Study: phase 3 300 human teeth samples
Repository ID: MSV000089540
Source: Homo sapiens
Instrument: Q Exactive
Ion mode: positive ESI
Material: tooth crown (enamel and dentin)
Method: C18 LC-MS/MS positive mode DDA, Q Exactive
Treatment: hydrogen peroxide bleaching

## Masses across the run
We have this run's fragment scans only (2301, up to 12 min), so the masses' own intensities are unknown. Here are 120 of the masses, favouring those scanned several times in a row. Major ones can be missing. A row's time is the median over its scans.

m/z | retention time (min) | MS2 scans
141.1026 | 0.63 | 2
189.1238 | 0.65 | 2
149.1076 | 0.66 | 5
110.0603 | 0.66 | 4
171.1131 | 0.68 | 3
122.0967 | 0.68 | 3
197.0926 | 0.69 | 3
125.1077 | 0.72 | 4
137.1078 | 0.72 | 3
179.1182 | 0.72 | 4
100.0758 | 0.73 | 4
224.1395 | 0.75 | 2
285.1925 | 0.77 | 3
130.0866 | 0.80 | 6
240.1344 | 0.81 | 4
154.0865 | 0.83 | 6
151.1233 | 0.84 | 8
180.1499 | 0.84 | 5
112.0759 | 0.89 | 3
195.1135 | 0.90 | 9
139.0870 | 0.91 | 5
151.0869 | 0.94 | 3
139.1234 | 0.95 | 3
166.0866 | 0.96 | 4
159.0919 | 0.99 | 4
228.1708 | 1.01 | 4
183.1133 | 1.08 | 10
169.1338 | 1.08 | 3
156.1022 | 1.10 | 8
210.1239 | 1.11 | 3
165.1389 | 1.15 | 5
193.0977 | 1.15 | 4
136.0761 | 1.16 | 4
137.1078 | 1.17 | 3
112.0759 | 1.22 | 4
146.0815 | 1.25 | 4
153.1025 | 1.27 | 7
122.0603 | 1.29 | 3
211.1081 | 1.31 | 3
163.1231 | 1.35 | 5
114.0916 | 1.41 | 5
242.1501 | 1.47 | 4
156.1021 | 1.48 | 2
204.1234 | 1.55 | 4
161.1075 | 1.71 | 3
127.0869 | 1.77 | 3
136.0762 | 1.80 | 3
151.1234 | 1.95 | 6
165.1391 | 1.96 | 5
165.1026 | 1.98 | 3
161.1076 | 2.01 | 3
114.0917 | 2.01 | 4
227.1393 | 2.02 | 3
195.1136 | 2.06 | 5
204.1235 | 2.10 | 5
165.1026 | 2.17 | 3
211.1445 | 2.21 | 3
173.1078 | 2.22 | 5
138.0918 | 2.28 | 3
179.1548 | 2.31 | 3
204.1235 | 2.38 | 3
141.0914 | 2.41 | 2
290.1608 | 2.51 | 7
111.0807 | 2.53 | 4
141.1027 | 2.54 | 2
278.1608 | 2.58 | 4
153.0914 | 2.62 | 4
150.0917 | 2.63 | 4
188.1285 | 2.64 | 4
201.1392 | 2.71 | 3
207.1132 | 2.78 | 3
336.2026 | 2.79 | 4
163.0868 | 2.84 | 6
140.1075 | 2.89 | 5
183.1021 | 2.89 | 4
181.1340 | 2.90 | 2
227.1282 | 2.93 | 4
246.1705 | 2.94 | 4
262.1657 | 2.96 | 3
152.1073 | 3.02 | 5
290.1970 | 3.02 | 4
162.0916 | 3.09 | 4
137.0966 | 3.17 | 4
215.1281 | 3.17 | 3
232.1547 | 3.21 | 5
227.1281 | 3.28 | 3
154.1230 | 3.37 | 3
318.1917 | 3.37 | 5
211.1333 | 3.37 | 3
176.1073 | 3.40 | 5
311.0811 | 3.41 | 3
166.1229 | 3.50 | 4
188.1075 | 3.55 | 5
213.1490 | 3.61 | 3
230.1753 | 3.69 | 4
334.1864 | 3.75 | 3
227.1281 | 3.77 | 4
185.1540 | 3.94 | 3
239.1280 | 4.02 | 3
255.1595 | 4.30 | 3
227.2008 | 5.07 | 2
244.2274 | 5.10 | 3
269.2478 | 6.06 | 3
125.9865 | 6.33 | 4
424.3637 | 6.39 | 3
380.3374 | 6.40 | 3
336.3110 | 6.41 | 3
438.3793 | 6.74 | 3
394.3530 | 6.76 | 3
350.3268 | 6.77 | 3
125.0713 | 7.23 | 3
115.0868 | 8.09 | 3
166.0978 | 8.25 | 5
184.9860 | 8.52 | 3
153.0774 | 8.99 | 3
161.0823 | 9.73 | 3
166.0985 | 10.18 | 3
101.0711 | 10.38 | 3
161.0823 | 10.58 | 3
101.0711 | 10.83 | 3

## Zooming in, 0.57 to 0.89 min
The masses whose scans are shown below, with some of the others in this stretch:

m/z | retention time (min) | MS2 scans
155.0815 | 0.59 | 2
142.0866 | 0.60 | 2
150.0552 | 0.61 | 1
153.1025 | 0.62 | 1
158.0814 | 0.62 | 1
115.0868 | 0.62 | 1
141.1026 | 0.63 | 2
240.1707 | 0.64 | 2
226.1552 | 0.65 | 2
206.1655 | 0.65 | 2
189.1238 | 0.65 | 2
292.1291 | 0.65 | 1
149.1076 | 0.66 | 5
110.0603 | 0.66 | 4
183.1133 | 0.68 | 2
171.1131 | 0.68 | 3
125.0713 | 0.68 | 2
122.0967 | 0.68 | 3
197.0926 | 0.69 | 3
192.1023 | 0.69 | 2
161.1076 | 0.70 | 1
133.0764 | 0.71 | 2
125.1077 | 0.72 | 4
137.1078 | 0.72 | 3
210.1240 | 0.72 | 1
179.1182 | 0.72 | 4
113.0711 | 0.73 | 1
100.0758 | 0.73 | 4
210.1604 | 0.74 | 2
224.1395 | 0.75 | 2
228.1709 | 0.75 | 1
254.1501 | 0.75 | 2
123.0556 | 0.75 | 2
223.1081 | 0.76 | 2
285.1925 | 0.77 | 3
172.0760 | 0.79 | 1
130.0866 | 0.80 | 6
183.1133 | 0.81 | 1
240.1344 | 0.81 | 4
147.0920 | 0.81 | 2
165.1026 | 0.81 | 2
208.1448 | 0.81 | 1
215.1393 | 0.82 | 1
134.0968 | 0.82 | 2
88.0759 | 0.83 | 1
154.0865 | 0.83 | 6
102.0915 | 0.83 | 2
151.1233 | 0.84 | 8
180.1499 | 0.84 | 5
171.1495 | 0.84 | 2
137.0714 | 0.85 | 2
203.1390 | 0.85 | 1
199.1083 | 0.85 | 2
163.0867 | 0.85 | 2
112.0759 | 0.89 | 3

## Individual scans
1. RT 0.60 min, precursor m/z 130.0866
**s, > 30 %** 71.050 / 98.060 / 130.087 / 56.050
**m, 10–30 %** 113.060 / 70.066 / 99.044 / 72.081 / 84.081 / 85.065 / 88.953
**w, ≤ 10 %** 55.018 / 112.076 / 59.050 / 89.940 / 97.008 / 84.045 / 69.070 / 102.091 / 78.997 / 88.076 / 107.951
Ion formula C6H12NO2+; adduct and structure open.
Assigned peaks:
55.018: C3H3O+ (C3H9NO lost)
56.050: C3H6N+ (C3H6O2 lost)
59.050: C3H7O+ (C3H5NO lost)
69.070: C5H9+ (CH3NO2 lost)
70.066: C4H8N+ (C2H4O2 lost)
71.050: C4H7O+ (C2H5NO lost)
72.081: C4H10N+ (C2H2O2 lost)
84.045: C4H6NO+ (C2H6O lost)
84.081: C5H10N+ (CH2O2 lost)
85.065: C5H9O+ (CH3NO lost)
88.076: C4H10NO+ (C2H2O lost)
98.060: C5H8NO+ (CH4O lost)
99.044: C5H7O2+ (CH5N lost)
102.091: C5H12NO+ (CO lost)
112.076: C6H10NO+ (H2O lost)
113.060: C6H9O2+ (NH3 lost)
130.087: C6H12NO2+ (precursor)

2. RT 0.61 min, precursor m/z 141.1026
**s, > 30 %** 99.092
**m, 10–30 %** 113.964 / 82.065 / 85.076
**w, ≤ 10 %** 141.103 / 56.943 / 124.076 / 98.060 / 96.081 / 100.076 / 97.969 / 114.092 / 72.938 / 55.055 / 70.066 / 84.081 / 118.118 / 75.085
Ion formula C7H13N2O+; adduct and structure open. May be an in-source fragment.
Assigned peaks:
82.065: C5H8N+ (C2H5NO lost)
85.076: C4H9N2+ (C3H4O lost)
96.081: C6H10N+ (CH3NO lost)
98.060: C5H8NO+ (C2H5N lost)
99.092: C5H11N2+ (C2H2O lost)
100.076: C5H10NO+ (C2H3N lost)
124.076: C7H10NO+ (NH3 lost)
141.103: C7H13N2O+ (precursor)

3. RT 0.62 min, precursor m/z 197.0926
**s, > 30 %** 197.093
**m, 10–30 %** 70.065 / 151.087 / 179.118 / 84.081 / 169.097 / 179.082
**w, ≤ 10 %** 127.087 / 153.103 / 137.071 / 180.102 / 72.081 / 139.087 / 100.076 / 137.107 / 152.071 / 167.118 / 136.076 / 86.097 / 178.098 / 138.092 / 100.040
Ion formula C9H13N2O3+; adduct and structure open.
Assigned peaks:
70.065: C4H8N+
72.081: C4H10N+
84.081: C5H10N+
100.040: C4H6NO2+ (C5H7NO lost)
100.076: C5H10NO+ (C4H3NO2 lost)
127.087: C6H11N2O+ (C3H2O2 lost)
136.076: C8H10NO+ (CH3NO2 lost)
137.071: C7H9N2O+ (C2H4O2 lost)
138.092: C8H12NO+ (CHNO2 lost)
139.087: C7H11N2O+ (C2H2O2 lost)
151.087: C8H11N2O+ (CH2O2 lost)
152.071: C8H10NO2+ (CH3NO lost)
153.103: C8H13N2O+ (CO2 lost)
169.097: C8H13N2O2+ (CO lost)
179.082: C9H11N2O2+ (H2O lost)
197.093: C9H13N2O3+ (precursor)

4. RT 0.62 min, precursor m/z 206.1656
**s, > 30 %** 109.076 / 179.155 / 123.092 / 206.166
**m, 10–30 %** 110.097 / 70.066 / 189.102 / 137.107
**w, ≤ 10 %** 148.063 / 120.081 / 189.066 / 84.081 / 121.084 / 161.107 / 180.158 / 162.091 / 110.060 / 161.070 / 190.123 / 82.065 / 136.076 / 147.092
Ion formula C12H20N3+; adduct and structure open.
Assigned peaks:
70.066: C4H8N+
84.081: C5H10N+
109.076: C6H9N2+ (C6H11N lost)
110.097: C7H12N+ (C5H8N2 lost)
120.081: C8H10N+ (C4H10N2 lost)
123.092: C7H11N2+ (C5H9N lost)
137.107: C8H13N2+ (C4H7N lost)
161.107: C10H13N2+ (C2H7N lost)
179.155: C11H19N2+ (HCN lost)
206.166: C12H20N3+ (precursor)

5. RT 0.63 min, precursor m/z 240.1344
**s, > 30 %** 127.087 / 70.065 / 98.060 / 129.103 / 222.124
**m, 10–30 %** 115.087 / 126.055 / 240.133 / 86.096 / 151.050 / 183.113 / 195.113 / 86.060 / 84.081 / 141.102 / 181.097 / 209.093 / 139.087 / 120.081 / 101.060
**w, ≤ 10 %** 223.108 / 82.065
C11H18N3O3+; most likely C11H17N3O3 as [M+H]+. No structure assigned. Class: Carboxylic acids and derivatives.
Assigned peaks:
70.065: C4H8N+
82.065: C5H8N+
84.081: C5H10N+
86.060: C4H8NO+
86.096: C5H12N+
98.060: C5H8NO+
101.060: C5H9O2+
115.087: C5H11N2O+
120.081: C8H10N+
126.055: C6H8NO2+
127.087: C6H11N2O+
129.103: C6H13N2O+
139.087: C7H11N2O+
141.102: C7H13N2O+ (C4H5NO2 lost)
151.050: C7H7N2O2+ (C4H11NO lost)
181.097: C9H13N2O2+ (C2H5NO lost)
183.113: C9H15N2O2+ (C2H3NO lost)
195.113: C10H15N2O2+ (CH3NO lost)
209.093: C10H13N2O3+ (CH5N lost)
222.124: C11H16N3O2+ (H2O lost)
223.108: C11H15N2O3+ (NH3 lost)
240.133: C11H18N3O3+ (precursor)

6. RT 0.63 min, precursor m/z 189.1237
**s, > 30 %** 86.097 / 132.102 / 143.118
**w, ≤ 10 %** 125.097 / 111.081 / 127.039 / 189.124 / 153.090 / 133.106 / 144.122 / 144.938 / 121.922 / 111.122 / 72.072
C8H17N2O3+; most likely C8H16N2O3 as [M+H]+. No structure assigned. Class: Carboxylic acids and derivatives.
Chance of each structure for C8H16N2O3 [M+H]+:
Gly-Ile, CCC(C)C(NC(=O)CN)C(=O)O: 0.15
Gly-Leu, CC(C)CC(NC(=O)CN)C(=O)O: 0.12
other: 0.73
Assigned peaks:
86.097: C5H12N+
111.081: C7H11O+ (CH6N2O2 lost)
132.102: C6H14NO2+ (C2H3NO lost)
143.118: C7H15N2O+ (CH2O2 lost)
189.124: C8H17N2O3+ (precursor)

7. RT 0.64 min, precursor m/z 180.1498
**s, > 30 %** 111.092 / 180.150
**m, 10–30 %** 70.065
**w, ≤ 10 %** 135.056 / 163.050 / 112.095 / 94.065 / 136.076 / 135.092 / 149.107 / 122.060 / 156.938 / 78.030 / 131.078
Ion formula C10H18N3+; adduct and structure open.
Assigned peaks:
70.065: C4H8N+
111.092: C6H11N2+ (C4H7N lost)
180.150: C10H18N3+ (precursor)

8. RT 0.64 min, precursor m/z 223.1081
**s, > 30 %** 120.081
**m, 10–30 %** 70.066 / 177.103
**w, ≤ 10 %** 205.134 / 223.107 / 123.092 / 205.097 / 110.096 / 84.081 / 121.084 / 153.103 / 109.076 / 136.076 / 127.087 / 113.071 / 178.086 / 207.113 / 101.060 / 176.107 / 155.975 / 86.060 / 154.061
Comes out with scan 5, and the two masses fit one molecule, C11H17N3O3, as [M+H]+ there and [M+H-NH3]+ here. The ion is then C11H15N2O3+.
Assigned peaks:
70.066: C4H8N+
110.096: C7H12N+
120.081: C8H10N+
123.092: C7H11N2+
177.103: C10H13N2O+ (CH2O2 lost)
205.097: C11H13N2O2+ (H2O lost)
223.107: C11H15N2O3+ (precursor)

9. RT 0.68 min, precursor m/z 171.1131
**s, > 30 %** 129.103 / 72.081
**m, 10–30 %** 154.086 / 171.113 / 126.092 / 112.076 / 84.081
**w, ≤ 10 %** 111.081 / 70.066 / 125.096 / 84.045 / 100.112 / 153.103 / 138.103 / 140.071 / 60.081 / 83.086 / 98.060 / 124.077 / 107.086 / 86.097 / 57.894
Ion formula C8H15N2O2+; adduct and structure open.
Assigned peaks:
70.066: C4H8N+
72.081: C4H10N+ (C4H5NO2 lost)
84.045: C4H6NO+ (C4H9NO lost)
84.081: C5H10N+ (C3H5NO2 lost)
100.112: C6H14N+ (C2HNO2 lost)
111.081: C7H11O+ (CH4N2O lost)
112.076: C6H10NO+ (C2H5NO lost)
126.092: C7H12NO+ (CH3NO lost)
129.103: C6H13N2O+ (C2H2O lost)
140.071: C7H10NO2+ (CH5N lost)
153.103: C8H13N2O+ (H2O lost)
154.086: C8H12NO2+ (NH3 lost)
171.113: C8H15N2O2+ (precursor)

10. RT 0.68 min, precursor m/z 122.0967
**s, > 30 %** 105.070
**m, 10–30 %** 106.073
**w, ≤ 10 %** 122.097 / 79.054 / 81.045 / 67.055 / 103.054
Ion formula C8H12N+; adduct and structure open.
Assigned peaks:
105.070: C8H9+ (NH3 lost)
122.097: C8H12N+ (precursor)

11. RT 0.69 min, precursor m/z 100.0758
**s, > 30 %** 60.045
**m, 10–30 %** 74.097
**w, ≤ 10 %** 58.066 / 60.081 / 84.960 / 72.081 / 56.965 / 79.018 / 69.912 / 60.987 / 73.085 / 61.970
Ion formula C5H10NO+; adduct and structure open.
Assigned peaks:
58.066: C3H8N+ (C2H2O lost)
60.045: C2H6NO+ (C3H4 lost)

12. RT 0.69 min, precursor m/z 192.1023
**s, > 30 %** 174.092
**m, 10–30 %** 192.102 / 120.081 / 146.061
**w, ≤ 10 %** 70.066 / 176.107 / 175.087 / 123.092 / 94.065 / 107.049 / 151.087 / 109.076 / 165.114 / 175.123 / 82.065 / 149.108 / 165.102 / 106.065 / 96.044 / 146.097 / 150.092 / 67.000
Ion formula C11H14NO2+; adduct and structure open.
Assigned peaks:
70.066: C4H8N+
120.081: C8H10N+ (C3H4O2 lost)
146.061: C9H8NO+ (C2H6O lost)
174.092: C11H12NO+ (H2O lost)
192.102: C11H14NO2+ (precursor)

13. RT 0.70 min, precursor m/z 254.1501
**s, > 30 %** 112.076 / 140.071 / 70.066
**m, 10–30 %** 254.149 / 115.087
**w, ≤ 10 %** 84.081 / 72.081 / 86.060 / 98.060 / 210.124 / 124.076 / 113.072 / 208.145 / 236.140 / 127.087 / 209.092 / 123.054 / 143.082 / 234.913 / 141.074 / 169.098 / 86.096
C12H20N3O3+; most likely C12H19N3O3 as [M+H]+. No structure assigned.
Chance of each structure for C12H19N3O3 [M+H]+:
CC(=O)N1CCCC1C(=O)N1CCCC1C(N)=O: 0.49
CC=C(NC(=O)C1CCCN1C(C)=O)C(=O)NC: 0.03
other: 0.48
Assigned peaks:
70.066: C4H8N+
72.081: C4H10N+
84.081: C5H10N+
86.060: C4H8NO+
98.060: C5H8NO+
112.076: C6H10NO+
113.072: C5H9N2O+
115.087: C5H11N2O+
124.076: C7H10NO+
140.071: C7H10NO2+
208.145: C11H18N3O+ (CH2O2 lost)
210.124: C10H16N3O2+ (C2H4O lost)
254.149: C12H20N3O3+ (precursor)

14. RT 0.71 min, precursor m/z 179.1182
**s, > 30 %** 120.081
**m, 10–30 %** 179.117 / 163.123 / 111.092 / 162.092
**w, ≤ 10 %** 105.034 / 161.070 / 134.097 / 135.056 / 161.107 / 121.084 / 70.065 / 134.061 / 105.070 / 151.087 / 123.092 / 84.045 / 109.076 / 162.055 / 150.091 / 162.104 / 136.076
Ion formula C10H15N2O+; adduct and structure open.
Assigned peaks:
105.034: C7H5O+ (C3H10N2 lost)
111.092: C6H11N2+ (C4H4O lost)
120.081: C8H10N+ (C2H5NO lost)
134.097: C9H12N+ (CH3NO lost)
135.056: C7H7N2O+ (C3H8 lost)
162.092: C10H12NO+ (NH3 lost)
179.117: C10H15N2O+ (precursor)

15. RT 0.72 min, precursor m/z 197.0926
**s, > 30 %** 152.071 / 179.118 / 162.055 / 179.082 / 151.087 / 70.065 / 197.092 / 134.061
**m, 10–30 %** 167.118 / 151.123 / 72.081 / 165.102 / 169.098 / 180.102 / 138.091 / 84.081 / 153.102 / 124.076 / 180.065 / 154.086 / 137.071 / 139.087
Ion formula C9H13N2O3+; adduct and structure open.
Assigned peaks:
70.065: C4H8N+
72.081: C4H10N+
84.081: C5H10N+
124.076: C7H10NO+ (C2H3NO2 lost)
134.061: C8H8NO+ (CH5NO2 lost)
137.071: C7H9N2O+ (C2H4O2 lost)
138.091: C8H12NO+ (CHNO2 lost)
139.087: C7H11N2O+ (C2H2O2 lost)
151.087: C8H11N2O+ (CH2O2 lost)
152.071: C8H10NO2+ (CH3NO lost)
153.102: C8H13N2O+ (CO2 lost)
154.086: C8H12NO2+ (HNCO lost)
162.055: C9H8NO2+ (H2O + NH3 lost)
169.098: C8H13N2O2+ (CO lost)
179.082: C9H11N2O2+ (H2O lost)
180.065: C9H10NO3+ (NH3 lost)
197.092: C9H13N2O3+ (precursor)

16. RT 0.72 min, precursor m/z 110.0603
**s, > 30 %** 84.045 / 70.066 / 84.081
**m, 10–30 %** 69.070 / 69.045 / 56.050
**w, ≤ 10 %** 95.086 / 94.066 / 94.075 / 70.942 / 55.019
Ion formula C6H8NO+; adduct and structure open.
Assigned peaks:
55.019: C3H3O+ (C3H5N lost)
56.050: C3H6N+ (C3H2O lost)
84.045: C4H6NO+ (C2H2 lost)

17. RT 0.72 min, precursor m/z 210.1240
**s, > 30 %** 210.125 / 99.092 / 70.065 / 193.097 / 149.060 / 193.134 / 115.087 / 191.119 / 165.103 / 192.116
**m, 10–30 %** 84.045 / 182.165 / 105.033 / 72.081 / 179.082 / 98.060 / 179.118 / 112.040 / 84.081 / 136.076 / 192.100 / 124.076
Ion formula C10H16N3O2+; adduct and structure open.
Assigned peaks:
70.065: C4H8N+
72.081: C4H10N+
84.045: C4H6NO+
84.081: C5H10N+
98.060: C5H8NO+
99.092: C5H11N2+
105.033: C7H5O+
112.040: C5H6NO2+ (C5H10N2 lost)
115.087: C5H11N2O+ (C5H5NO lost)
124.076: C7H10NO+ (C3H6N2O lost)
136.076: C8H10NO+ (C2H6N2O lost)
149.060: C9H9O2+ (CH7N3 lost)
165.103: C9H13N2O+ (CH3NO lost)
179.082: C9H11N2O2+ (CH5N lost)
193.097: C10H13N2O2+ (NH3 lost)
210.125: C10H16N3O2+ (precursor)

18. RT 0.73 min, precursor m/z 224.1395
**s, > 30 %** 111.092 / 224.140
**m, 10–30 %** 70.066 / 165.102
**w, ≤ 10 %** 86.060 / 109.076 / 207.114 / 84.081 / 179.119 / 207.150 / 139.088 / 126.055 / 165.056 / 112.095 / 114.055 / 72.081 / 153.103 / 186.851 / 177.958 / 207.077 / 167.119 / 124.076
Ion formula C11H18N3O2+; adduct and structure open.
Assigned peaks:
70.066: C4H8N+
84.081: C5H10N+
86.060: C4H8NO+
109.076: C6H9N2+
111.092: C6H11N2+
126.055: C6H8NO2+ (C5H10N2 lost)
139.088: C7H11N2O+ (C4H7NO lost)
165.102: C9H13N2O+ (C2H5NO lost)
179.119: C10H15N2O+ (CH3NO lost)
207.114: C11H15N2O2+ (NH3 lost)
224.140: C11H18N3O2+ (precursor)

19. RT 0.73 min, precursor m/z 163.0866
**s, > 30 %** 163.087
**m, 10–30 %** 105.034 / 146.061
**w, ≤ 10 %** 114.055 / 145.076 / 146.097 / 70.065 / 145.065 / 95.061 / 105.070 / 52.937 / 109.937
Ion formula C9H11N2O+; adduct and structure open.
Assigned peaks:
70.065: C4H8N+ (C5H3NO lost)
95.061: C5H7N2+ (C4H4O lost)
105.034: C7H5O+ (C2H6N2 lost)
105.070: C8H9+ (CH2N2O lost)
145.076: C9H9N2+ (H2O lost)
146.061: C9H8NO+ (NH3 lost)
163.087: C9H11N2O+ (precursor)

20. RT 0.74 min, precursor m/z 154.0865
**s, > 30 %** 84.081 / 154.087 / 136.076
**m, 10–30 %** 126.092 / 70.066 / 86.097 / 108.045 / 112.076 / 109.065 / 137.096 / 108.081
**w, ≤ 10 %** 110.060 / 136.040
Ion formula C8H12NO2+; adduct and structure open.
Assigned peaks:
70.066: C4H8N+ (C4H4O2 lost)
84.081: C5H10N+ (C3H2O2 lost)
108.045: C6H6NO+ (C2H6O lost)
108.081: C7H10N+ (CH2O2 lost)
109.065: C7H9O+ (CH3NO lost)
110.060: C6H8NO+ (C2H4O lost)
112.076: C6H10NO+ (C2H2O lost)
126.092: C7H12NO+ (CO lost)
136.076: C8H10NO+ (H2O lost)
154.087: C8H12NO2+ (precursor)

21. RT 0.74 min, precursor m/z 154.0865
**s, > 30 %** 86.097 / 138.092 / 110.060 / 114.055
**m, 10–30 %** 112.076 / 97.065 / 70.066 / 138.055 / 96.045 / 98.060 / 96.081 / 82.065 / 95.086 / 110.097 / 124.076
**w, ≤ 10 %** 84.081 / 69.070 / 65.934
Tentative composition C8H12NO2+.
Assigned peaks:
69.070: C5H9+ (C3H3NO2 lost)
70.066: C4H8N+ (C4H4O2 lost)
82.065: C5H8N+ (C3H4O2 lost)
84.081: C5H10N+ (C3H2O2 lost)
95.086: C7H11+ (CHNO2 lost)
96.045: C5H6NO+ (C3H6O lost)
96.081: C6H10N+ (C2H2O2 lost)
97.065: C6H9O+ (C2H3NO lost)
98.060: C5H8NO+ (C3H4O lost)
110.060: C6H8NO+ (C2H4O lost)
110.097: C7H12N+ (CO2 lost)
112.076: C6H10NO+ (C2H2O lost)
114.055: C5H8NO2+ (C3H4 lost)
124.076: C7H10NO+ (CH2O lost)
138.055: C7H8NO2+ (CH4 lost)

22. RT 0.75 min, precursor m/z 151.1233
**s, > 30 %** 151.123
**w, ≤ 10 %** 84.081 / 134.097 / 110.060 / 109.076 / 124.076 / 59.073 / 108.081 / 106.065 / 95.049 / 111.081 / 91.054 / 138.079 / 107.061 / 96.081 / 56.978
Ion formula C9H15N2+; adduct and structure open.
Assigned peaks:
84.081: C5H10N+ (C4H5N lost)
91.054: C7H7+ (C2H8N2 lost)
96.081: C6H10N+ (C3H5N lost)
106.065: C7H8N+ (C2H7N lost)
107.061: C6H7N2+ (C3H8 lost)
108.081: C7H10N+ (C2H5N lost)
109.076: C6H9N2+ (C3H6 lost)
134.097: C9H12N+ (NH3 lost)
151.123: C9H15N2+ (precursor)

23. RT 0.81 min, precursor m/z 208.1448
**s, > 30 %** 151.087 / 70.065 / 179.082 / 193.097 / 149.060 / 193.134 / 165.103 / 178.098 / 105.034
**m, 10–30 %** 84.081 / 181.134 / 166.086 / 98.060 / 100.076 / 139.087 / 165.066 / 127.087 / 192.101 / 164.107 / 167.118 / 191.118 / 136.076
Ion formula C11H18N3O+; adduct and structure open. This ion alone may not settle the call.
Assigned peaks:
70.065: C4H8N+
84.081: C5H10N+
98.060: C5H8NO+
100.076: C5H10NO+
105.034: C7H5O+
127.087: C6H11N2O+ (C5H7N lost)
136.076: C8H10NO+ (C3H8N2 lost)
139.087: C7H11N2O+ (C4H7N lost)
151.087: C8H11N2O+ (C3H7N lost)
164.107: C10H14NO+ (CH4N2 lost)
165.103: C9H13N2O+ (C2H5N lost)
167.118: C9H15N2O+ (C2H3N lost)
178.098: C9H12N3O+ (C2H6 lost)
181.134: C10H17N2O+ (HCN lost)
191.118: C11H15N2O+ (NH3 lost)

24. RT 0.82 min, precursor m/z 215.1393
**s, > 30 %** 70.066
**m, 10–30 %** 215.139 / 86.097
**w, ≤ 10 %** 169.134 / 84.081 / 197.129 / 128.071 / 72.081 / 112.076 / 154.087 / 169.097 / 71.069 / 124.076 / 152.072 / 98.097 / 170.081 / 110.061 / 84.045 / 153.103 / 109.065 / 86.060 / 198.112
Tentative: H-Pro-Val-OH (C10H18N2O3, [M+H]+), C(NC(=O)C1CCCN1)(C(=O)O)C(C)C, or a close isomer.
Assigned peaks:
70.066: C4H8N+
72.081: C4H10N+
84.045: C4H6NO+
84.081: C5H10N+
86.097: C5H12N+
169.134: C9H17N2O+ (CH2O2 lost)
215.139: C10H19N2O3+ (precursor)

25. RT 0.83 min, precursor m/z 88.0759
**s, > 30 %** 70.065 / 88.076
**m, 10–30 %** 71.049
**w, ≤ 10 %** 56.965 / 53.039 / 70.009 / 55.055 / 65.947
Ion formula C4H10NO+; adduct and structure open.
Assigned peaks:
53.039: C4H5+ (H2O + NH3 lost)
70.065: C4H8N+ (H2O lost)
71.049: C4H7O+ (NH3 lost)
88.076: C4H10NO+ (precursor)

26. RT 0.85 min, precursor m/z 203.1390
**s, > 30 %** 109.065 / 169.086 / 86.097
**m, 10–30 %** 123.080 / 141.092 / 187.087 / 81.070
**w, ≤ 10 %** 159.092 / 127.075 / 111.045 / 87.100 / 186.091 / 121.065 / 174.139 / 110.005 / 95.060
Tentative composition C9H19N2O3+.
Assigned peaks:
81.070: C6H9+
86.097: C5H12N+
109.065: C7H9O+
111.045: C6H7O2+
121.065: C8H9O+
123.080: C8H11O+
127.075: C7H11O2+ (C2H8N2O lost)
141.092: C8H13O2+ (CH6N2O lost)

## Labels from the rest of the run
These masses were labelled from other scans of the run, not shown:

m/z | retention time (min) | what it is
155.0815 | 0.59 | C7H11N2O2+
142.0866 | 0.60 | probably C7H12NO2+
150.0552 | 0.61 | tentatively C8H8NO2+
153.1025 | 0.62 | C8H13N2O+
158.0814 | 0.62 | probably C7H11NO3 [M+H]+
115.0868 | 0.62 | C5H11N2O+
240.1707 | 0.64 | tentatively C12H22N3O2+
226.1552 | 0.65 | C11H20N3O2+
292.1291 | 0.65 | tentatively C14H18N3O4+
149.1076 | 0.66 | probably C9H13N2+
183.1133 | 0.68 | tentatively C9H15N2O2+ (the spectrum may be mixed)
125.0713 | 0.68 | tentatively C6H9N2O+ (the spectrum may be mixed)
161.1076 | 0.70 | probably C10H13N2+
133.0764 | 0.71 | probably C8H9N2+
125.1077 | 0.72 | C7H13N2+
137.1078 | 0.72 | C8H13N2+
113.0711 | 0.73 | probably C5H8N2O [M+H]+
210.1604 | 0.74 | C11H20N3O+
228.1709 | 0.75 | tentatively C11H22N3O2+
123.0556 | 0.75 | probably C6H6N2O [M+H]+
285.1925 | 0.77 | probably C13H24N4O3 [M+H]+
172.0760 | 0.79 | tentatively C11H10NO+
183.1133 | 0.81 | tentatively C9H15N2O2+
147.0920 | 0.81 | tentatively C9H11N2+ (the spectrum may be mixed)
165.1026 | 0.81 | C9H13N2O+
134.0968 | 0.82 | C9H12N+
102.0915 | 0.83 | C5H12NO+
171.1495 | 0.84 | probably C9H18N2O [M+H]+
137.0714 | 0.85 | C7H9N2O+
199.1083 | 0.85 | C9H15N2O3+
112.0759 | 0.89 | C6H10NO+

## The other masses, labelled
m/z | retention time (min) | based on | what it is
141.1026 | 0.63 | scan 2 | C7H13N2O+
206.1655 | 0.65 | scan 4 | C12H20N3+
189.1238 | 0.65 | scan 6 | probably C8H16N2O3 [M+H]+
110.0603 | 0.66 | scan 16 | C6H8NO+
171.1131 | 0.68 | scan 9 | C8H15N2O2+
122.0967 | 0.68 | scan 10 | C8H12N+
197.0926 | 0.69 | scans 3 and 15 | C9H13N2O3+
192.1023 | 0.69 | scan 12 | C11H14NO2+
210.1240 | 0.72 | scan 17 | C10H16N3O2+
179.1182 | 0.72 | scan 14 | C10H15N2O+
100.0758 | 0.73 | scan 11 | C5H10NO+
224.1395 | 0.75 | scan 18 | C11H18N3O2+
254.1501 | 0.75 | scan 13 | probably C12H19N3O3 [M+H]+
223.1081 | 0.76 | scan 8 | probably C11H14N2O3 [M+H]+
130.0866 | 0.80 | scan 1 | C6H12NO2+
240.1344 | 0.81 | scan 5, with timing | probably [M+NH4]+ of the molecule that gives 223.1081 (C11H14N2O3)
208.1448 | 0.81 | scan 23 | probably C11H18N3O+
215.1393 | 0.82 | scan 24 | tentatively H-Pro-Val-OH or an isomer, C10H18N2O3 [M+H]+
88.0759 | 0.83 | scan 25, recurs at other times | C4H10NO+ (perhaps background, or a peak's tail)
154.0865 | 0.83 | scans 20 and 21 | C8H12NO2+
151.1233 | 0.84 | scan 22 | C9H15N2+
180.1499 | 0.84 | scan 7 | C10H18N3+
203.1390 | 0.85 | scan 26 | tentatively C9H19N2O3+
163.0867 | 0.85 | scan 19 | C9H11N2O+

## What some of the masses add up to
- At 0.76 min, 2 masses probably come from one molecule, C11H14N2O3: 223.1081 [M+H]+ and 240.1344 [M+NH4]+.